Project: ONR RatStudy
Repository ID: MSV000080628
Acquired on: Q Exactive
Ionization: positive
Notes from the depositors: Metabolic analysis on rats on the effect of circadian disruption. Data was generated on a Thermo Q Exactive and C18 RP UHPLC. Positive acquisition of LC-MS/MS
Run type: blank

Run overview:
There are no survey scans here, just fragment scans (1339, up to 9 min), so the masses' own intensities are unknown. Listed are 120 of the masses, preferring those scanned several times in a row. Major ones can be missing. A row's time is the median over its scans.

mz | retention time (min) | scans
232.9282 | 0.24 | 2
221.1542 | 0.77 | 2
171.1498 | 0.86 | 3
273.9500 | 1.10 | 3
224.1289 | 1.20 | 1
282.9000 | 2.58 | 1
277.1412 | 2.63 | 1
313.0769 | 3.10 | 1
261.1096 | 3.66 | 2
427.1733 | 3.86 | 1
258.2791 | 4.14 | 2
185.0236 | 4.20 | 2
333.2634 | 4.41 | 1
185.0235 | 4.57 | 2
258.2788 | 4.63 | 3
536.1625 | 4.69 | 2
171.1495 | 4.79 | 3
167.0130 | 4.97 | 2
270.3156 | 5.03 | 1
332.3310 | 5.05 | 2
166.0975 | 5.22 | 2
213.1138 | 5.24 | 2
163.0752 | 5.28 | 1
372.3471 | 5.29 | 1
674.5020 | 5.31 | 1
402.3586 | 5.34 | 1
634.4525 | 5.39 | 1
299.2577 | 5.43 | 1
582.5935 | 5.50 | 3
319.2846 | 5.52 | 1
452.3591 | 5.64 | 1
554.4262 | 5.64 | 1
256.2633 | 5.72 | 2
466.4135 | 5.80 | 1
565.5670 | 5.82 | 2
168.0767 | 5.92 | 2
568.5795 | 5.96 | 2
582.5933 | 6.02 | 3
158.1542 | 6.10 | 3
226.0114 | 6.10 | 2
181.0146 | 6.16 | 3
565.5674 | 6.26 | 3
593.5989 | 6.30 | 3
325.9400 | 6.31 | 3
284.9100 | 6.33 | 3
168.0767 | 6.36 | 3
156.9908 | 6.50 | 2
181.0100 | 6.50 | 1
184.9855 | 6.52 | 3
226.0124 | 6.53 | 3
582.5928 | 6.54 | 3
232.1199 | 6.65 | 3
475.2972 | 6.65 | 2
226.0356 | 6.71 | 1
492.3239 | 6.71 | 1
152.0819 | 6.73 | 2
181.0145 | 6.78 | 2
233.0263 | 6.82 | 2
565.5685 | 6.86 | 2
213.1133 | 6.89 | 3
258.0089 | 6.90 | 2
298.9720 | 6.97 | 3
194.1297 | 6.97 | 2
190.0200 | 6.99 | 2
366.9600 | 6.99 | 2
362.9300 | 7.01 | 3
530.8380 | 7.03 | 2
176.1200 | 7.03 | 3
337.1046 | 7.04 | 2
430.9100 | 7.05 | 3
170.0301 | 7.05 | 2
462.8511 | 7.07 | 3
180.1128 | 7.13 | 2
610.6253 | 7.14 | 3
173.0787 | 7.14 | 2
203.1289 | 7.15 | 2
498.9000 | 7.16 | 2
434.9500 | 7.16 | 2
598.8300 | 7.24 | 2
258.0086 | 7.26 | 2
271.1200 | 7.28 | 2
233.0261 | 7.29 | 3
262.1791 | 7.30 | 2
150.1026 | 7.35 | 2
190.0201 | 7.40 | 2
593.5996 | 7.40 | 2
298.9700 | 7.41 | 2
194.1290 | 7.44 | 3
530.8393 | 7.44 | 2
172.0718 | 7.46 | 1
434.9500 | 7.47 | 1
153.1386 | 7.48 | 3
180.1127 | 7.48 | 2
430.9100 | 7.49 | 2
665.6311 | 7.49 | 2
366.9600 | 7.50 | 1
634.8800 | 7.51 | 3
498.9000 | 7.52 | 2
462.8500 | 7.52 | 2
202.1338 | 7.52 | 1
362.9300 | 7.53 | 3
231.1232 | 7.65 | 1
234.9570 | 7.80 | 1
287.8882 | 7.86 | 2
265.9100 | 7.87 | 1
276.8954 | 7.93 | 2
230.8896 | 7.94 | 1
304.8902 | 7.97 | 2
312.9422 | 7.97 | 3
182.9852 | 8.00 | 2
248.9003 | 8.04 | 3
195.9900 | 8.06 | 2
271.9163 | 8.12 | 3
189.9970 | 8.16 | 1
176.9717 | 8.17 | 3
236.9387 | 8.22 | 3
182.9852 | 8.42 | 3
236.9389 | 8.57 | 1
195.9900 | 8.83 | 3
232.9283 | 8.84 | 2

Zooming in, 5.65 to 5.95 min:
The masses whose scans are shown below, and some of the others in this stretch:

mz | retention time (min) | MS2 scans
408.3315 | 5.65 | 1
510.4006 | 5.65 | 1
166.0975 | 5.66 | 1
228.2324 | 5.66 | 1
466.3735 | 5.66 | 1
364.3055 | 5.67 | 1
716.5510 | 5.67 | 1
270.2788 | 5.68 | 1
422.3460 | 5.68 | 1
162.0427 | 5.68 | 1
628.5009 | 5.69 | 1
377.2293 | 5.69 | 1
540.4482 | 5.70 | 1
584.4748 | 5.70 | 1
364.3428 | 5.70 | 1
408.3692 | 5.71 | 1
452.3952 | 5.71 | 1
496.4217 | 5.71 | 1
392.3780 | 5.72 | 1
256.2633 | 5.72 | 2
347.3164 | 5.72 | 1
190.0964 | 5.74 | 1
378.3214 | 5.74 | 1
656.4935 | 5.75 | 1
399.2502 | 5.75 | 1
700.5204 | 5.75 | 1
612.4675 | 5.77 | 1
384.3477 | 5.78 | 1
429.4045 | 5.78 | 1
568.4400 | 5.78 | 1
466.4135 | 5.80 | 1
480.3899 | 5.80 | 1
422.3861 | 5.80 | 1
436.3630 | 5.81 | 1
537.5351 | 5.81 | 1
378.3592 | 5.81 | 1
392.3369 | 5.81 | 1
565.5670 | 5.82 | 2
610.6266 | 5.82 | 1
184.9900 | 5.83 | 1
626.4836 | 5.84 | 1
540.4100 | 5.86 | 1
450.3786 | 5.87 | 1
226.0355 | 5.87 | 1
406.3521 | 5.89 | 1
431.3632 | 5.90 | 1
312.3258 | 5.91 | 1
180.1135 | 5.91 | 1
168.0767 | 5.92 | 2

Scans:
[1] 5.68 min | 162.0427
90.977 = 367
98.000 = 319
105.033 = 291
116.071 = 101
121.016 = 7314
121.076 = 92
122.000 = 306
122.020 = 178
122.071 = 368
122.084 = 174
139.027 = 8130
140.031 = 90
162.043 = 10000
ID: Likely calcium adduct ion: CaC2H10N4O2+.

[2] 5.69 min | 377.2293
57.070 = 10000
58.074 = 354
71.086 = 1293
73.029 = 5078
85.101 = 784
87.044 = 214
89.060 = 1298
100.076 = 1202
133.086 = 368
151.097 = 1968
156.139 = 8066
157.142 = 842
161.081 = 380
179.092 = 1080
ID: Small ions: 89.060 C4H9O2+, 85.101 C6H13+, 73.029 C3H5O2+, 71.086 C5H11+, 57.070 C4H9+. Tentative formulas, best first: C17H33N2O7+ 0.29.

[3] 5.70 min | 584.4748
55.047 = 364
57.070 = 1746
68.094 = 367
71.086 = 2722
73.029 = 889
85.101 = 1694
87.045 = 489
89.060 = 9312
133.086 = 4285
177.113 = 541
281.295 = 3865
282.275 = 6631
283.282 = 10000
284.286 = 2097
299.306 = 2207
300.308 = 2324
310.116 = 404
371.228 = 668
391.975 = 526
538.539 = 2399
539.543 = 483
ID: The ion is C30H66NO9+. A better scan would help confirm this. Much of the strong signal is not assigned to this ion.

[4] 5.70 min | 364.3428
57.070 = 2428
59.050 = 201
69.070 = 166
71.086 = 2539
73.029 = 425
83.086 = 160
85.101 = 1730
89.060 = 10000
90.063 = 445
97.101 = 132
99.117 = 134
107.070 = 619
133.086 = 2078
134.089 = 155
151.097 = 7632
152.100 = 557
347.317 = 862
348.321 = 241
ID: Fragment formulas: 151.097 C6H15O4+, 71.086 C5H11+, 57.070 C4H9+. [M+NH4]+ of C20H42O4; probably 2-[2-(2-tetradecoxyethoxy)ethoxy]ethanol, CCCCCCCCCCCCCCOCCOCCOCCO or a near isomer. Likely class: Organooxygen compounds.

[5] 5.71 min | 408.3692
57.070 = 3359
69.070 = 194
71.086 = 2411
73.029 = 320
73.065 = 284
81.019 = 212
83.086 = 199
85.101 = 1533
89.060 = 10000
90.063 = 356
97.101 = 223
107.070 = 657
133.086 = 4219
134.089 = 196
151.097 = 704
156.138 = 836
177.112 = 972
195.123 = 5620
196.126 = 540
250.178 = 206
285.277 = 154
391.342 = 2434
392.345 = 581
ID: Precursor loses NH3 to 391.342. Assigned ions: 391.342 C22H47O5+, 195.123 C8H19O5+, 71.086 C5H11+, 57.070 C4H9+. Tentatively 2-[2-[2-(2-tetradecoxyethoxy)ethoxy]ethoxy]ethanol, CCCCCCCCCCCCCCOCCOCCOCCOCCO or a related isomer (C22H46O5, [M+NH4]+). Likely class: Organooxygen compounds.

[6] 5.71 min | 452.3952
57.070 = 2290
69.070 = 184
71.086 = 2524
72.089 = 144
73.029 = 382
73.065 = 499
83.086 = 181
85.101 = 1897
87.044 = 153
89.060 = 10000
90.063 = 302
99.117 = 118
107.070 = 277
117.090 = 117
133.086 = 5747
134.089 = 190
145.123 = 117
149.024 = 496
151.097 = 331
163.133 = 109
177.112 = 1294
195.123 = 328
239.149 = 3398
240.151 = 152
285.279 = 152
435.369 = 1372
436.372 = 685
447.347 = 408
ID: Precursor loses NH3 to 435.369. Assigned product ions: 435.369 C24H51O6+, 239.149 C10H23O6+, 85.101 C6H13+, 73.065 C4H9O+, 71.086 C5H11+, 57.070 C4H9+. Tentatively CCCCCCCCCCCCCCOCCOCCOCCOCCOCCO or a related isomer (C24H50O6, [M+NH4]+). Likely class: Organooxygen compounds.

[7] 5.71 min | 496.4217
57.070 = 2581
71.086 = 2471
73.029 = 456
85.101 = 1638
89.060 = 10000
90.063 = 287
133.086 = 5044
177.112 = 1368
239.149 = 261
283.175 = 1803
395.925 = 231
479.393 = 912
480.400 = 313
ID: Assigned product ions: 479.393 C26H55O7+, 283.175 C12H27O7+, 85.101 C6H13+, 73.029 C3H5O2+, 71.086 C5H11+, 57.070 C4H9+. Tentatively 3,6,9,12,15,18-Hexaoxadotriacontan-1-ol, CCCCCCCCCCCCCCOCCOCCOCCOCCOCCOCCO or a related isomer (C26H54O7, [M+NH4]+). Likely class: Organooxygen compounds.

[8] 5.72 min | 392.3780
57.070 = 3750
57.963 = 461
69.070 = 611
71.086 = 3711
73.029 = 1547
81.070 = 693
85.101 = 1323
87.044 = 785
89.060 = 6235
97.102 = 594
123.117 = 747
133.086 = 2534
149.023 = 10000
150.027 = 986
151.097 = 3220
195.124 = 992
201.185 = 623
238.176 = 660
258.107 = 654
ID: Small ions: 89.060 C4H9O2+, 85.101 C6H13+, 73.029 C3H5O2+, 71.086 C5H11+, 57.070 C4H9+. Possible markers: 89.060 (polyethylene glycol unit).

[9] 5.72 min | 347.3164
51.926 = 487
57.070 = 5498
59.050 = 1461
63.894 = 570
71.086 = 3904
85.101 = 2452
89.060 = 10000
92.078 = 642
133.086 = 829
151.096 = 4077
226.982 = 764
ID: Appears at about the same time as scan 4, and the two masses fit one molecule, C20H42O4, as [M+NH4]+ there and [M+H]+ here. Peaks explained: 151.096 C6H15O4+, 85.101 C6H13+, 71.086 C5H11+, 59.050 C3H7O+, 57.070 C4H9+. [M+H]+ of C20H42O4; probably 2-[2-(2-tetradecoxyethoxy)ethoxy]ethanol, CCCCCCCCCCCCCCOCCOCCOCCO or a near isomer. Likely class: Organooxygen compounds.

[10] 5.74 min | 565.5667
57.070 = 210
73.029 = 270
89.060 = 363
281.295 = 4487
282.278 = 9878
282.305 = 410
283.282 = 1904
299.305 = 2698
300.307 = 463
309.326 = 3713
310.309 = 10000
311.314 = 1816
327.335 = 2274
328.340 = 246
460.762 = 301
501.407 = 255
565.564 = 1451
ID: Assigned ions: 310.309 C20H40NO+, 282.278 C18H36NO+, 281.295 C18H37N2+. [M+H]+ of C36H72N2O2; probably N-[2-(hexadecanoylamino)ethyl]octadecanamide, CCCCCCCCCCCCCCCCCC(=O)NCCNC(=O)CCCCCCCCCCCCCCC or a near isomer. Likely class: Fatty Acyls.

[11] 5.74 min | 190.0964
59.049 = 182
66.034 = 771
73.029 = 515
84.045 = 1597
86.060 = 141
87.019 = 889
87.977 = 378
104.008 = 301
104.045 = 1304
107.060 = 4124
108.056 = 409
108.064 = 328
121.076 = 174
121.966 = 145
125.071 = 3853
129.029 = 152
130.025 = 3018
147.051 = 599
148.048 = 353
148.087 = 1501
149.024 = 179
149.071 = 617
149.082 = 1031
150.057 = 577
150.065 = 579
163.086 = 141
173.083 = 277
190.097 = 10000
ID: Precursor loses C2H2O to 148.087. Likely formula C10H11N3O ([M+H]+, ion C10H12N3O+). A better scan would help confirm this.
Candidates for C10H11N3O [M+H]+, with the chance of each: 18% Cc1cc(C)n2c(=O)cc(C)nc2n1 (in silico); 82% other

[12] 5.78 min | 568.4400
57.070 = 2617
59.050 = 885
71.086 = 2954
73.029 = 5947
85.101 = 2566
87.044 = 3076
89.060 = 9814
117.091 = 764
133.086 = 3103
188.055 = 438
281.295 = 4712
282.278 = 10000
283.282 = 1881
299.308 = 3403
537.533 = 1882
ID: The ion is C29H62NO9+. A better scan would help confirm this.

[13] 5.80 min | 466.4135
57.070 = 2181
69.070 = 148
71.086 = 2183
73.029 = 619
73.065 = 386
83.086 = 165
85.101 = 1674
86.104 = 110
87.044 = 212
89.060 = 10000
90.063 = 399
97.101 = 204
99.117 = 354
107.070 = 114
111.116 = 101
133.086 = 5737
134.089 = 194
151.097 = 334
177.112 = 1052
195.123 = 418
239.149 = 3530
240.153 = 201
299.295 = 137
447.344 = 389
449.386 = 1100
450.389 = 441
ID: Precursor loses NH3 to 449.386. Likely formula C25H52O6 ([M+NH4]+, ion C25H56NO6+). A better scan would help confirm this.
Candidates for C25H52O6 [M+NH4]+, with the chance of each: 43% CCCCCCCCCCCCCCCOCCOCCOCCOCCOCCO; 57% other

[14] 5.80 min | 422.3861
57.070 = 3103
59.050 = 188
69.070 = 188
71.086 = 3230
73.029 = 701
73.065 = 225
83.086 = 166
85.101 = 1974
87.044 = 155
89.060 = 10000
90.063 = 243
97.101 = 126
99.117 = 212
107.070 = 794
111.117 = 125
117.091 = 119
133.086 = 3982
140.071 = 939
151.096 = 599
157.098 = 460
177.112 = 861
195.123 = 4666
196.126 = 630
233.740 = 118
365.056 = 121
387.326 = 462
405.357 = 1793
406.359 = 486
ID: Precursor loses NH3 to 405.357. Likely formula C23H48O5 ([M+NH4]+, ion C23H52NO5+). A better scan would help confirm this.
Candidates for C23H48O5 [M+NH4]+, with the chance of each: 34% 2-[2-[2-(2-pentadecoxyethoxy)ethoxy]ethoxy]ethanol, CCCCCCCCCCCCCCCOCCOCCOCCOCCO; 66% other

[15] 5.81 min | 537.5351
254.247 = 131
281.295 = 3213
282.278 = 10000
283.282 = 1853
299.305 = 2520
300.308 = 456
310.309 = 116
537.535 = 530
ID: Tentatively N-[2-(hexadecanoylamino)ethyl]hexadecanamide, CCCCCCCCCCCCCCCC(=O)NCCNC(=O)CCCCCCCCCCCCCCC or a related isomer (C34H68N2O2, [M+H]+). Likely class: Fatty Acyls.

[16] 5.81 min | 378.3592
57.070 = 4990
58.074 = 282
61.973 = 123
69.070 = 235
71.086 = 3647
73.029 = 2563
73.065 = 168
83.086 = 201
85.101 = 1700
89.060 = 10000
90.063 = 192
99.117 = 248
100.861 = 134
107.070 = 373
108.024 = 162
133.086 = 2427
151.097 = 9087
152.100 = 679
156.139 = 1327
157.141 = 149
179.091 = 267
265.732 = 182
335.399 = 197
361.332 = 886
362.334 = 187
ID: [M+NH4]+ of C21H44O4; probably 2-[2-(2-pentadecoxyethoxy)ethoxy]ethanol, CCCCCCCCCCCCCCCOCCOCCOCCO or a near isomer. Likely class: Organooxygen compounds.

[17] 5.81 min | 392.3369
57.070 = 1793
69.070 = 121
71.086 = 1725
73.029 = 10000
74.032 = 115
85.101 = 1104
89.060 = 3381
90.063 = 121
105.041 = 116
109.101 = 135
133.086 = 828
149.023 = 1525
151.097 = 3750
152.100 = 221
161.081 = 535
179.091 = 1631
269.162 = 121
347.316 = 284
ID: Assigned product ions: 179.091 C7H15O5+, 151.097 C6H15O4+, 85.101 C6H13+, 73.029 C3H5O2+, 71.086 C5H11+, 57.070 C4H9+. Likely formula C21H42O5 ([M+NH4]+, ion C21H46NO5+).
Candidates for C21H42O5 [M+NH4]+, with the chance of each: 17% CCCCCCCCCCCCCCOCCOCCOCCOC=O (in silico); 83% other

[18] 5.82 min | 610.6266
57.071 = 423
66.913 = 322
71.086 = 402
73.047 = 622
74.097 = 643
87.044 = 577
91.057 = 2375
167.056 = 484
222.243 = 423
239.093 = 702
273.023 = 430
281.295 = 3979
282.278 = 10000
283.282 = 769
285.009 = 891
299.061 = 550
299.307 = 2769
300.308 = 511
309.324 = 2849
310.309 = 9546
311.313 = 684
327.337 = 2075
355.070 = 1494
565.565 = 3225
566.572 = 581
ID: Precursor loses C2H7N to 565.565. Best ion formula, uncertain: C38H80N3O2+. This ion alone may not settle the call.

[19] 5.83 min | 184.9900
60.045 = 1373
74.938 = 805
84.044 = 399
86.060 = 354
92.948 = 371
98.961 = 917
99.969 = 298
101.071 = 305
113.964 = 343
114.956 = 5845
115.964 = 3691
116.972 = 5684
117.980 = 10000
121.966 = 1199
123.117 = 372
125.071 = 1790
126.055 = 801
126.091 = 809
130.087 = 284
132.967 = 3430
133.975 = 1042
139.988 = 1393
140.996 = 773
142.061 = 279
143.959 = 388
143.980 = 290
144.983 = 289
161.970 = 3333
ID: Likely inorganic or metal-containing ion.

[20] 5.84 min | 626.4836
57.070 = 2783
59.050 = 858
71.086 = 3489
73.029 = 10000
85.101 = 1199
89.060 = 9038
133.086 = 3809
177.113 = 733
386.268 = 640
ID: Peaks explained: 133.086 C6H13O3+, 89.060 C4H9O2+, 73.029 C3H5O2+. Best ion formula, uncertain: C32H68NO10+.
Candidates for C32H64O10 [M+NH4]+, with the chance of each: 8% CCCCCCCCCCCCCCCC(=O)OCCOCCOCCOCCOCCOCCOCCOCCO; 5% CCCCCCCCCCCCCOCCOCCOCCOCCOCCOCCOCCOCCC(=O)OCC; 87% other

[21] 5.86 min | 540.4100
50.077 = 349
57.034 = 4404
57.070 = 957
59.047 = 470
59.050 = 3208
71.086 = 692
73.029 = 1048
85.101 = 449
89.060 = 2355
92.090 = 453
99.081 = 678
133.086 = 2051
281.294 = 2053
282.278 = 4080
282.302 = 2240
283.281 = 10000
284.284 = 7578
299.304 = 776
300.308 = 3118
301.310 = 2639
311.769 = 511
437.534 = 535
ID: Best ion formula, uncertain: C27H58NO9+. The call may need more than this one scan.

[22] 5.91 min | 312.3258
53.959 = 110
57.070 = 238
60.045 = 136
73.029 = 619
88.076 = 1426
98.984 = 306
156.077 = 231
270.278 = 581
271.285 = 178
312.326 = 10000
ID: Precursor loses C3H6 to 270.278. Best ion formula, uncertain: C20H42NO+. A better scan would help confirm this.
Candidates for C20H41NO [M+H]+, with the chance of each: 10% 4-hexadecylmorpholine, CCCCCCCCCCCCCCCCN1CCOCC1; 3% Icosanamide, CCCCCCCCCCCCCCCCCCCC(N)=O; 87% other

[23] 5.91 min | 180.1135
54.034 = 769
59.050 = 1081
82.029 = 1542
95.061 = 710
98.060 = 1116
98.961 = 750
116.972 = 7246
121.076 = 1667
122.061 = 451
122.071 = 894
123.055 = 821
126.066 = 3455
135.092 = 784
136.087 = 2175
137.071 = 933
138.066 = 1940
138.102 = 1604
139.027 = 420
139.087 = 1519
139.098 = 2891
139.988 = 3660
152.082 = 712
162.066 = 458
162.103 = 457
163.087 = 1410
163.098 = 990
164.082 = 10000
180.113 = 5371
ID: Precursor loses NH3 to 163.087, C2H2O to 138.102, C3H6 to 138.066. Assigned product ions: 164.082 C8H10N3O+, 138.066 C6H8N3O+, 136.087 C7H10N3+, 126.066 C5H8N3O+. Best ion formula, uncertain: C9H14N3O+.

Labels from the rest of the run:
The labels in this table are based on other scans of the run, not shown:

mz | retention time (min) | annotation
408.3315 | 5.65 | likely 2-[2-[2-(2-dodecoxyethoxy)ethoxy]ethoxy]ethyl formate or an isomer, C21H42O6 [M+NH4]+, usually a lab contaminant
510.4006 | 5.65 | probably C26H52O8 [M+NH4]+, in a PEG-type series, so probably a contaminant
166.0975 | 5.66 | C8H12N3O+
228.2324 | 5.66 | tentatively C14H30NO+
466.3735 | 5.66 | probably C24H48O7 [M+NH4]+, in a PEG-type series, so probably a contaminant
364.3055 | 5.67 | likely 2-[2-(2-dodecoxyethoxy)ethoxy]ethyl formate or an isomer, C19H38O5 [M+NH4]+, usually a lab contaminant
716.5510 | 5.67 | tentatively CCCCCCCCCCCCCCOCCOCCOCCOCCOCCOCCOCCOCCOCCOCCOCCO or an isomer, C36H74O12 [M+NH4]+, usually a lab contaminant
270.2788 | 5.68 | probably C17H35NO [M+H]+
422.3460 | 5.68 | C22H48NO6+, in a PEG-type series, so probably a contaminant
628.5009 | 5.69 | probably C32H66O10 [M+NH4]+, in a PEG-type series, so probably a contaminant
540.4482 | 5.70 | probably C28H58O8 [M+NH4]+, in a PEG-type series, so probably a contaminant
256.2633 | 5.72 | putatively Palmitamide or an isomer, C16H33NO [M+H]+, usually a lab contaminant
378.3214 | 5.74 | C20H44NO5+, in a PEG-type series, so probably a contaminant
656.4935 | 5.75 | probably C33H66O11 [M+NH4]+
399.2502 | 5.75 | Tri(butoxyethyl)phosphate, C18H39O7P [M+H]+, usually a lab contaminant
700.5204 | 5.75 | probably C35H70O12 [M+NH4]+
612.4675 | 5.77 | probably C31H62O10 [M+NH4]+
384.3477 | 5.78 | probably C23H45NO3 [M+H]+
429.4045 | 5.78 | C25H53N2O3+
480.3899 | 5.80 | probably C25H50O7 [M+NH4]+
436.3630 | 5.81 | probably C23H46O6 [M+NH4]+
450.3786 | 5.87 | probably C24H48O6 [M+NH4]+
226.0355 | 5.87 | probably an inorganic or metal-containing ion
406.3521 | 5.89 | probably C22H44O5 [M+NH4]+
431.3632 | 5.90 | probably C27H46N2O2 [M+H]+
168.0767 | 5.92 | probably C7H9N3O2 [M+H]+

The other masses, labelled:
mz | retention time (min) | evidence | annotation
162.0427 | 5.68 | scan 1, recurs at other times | probably a calcium adduct ion (perhaps background, or a peak's tail)
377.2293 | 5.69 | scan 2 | unlabelled
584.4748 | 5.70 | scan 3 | probably C30H66NO9+ (the spectrum may be mixed), in a PEG-type series, so probably a contaminant
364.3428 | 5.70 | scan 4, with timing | probably [M+NH4]+ of the molecule that gives 347.3164 (likely 2-[2-(2-tetradecoxyethoxy)ethoxy]ethanol or an isomer), usually a lab contaminant
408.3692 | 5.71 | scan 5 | tentatively 2-[2-[2-(2-tetradecoxyethoxy)ethoxy]ethoxy]ethanol or an isomer, C22H46O5 [M+NH4]+, usually a lab contaminant
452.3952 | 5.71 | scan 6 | tentatively CCCCCCCCCCCCCCOCCOCCOCCOCCOCCO or an isomer, C24H50O6 [M+NH4]+, usually a lab contaminant
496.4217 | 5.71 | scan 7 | tentatively 3,6,9,12,15,18-Hexaoxadotriacontan-1-ol or an isomer, C26H54O7 [M+NH4]+, usually a lab contaminant
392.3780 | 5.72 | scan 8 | unlabelled
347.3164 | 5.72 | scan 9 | likely 2-[2-(2-tetradecoxyethoxy)ethoxy]ethanol or an isomer, C20H42O4 [M+H]+, usually a lab contaminant
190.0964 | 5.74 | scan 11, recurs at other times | probably C10H11N3O [M+H]+ (perhaps background, or a peak's tail)
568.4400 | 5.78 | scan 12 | probably C29H62NO9+
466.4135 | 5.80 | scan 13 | probably C25H52O6 [M+NH4]+
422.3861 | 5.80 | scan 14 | probably C23H48O5 [M+NH4]+
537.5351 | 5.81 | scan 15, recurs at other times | tentatively N-[2-(hexadecanoylamino)ethyl]hexadecanamide or an isomer, C34H68N2O2 [M+H]+, usually a lab contaminant (perhaps background, or a peak's tail)
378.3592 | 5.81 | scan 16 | likely 2-[2-(2-pentadecoxyethoxy)ethoxy]ethanol or an isomer, C21H44O4 [M+NH4]+, usually a lab contaminant
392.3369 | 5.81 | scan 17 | probably C21H42O5 [M+NH4]+
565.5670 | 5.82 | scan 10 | likely N-[2-(hexadecanoylamino)ethyl]octadecanamide or an isomer, C36H72N2O2 [M+H]+, usually a lab contaminant
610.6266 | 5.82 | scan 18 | tentatively C38H80N3O2+
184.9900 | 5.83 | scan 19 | probably an inorganic or metal-containing ion
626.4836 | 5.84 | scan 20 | tentatively C32H68NO10+
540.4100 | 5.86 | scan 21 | tentatively C27H58NO9+
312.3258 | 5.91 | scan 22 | tentatively C20H42NO+
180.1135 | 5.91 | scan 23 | tentatively C9H14N3O+

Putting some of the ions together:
- At 5.72 min, 2 masses probably come from one molecule, likely 2-[2-(2-tetradecoxyethoxy)ethoxy]ethanol or an isomer (C20H42O4), usually a lab contaminant: 347.3164 [M+H]+ and 364.3428 [M+NH4]+.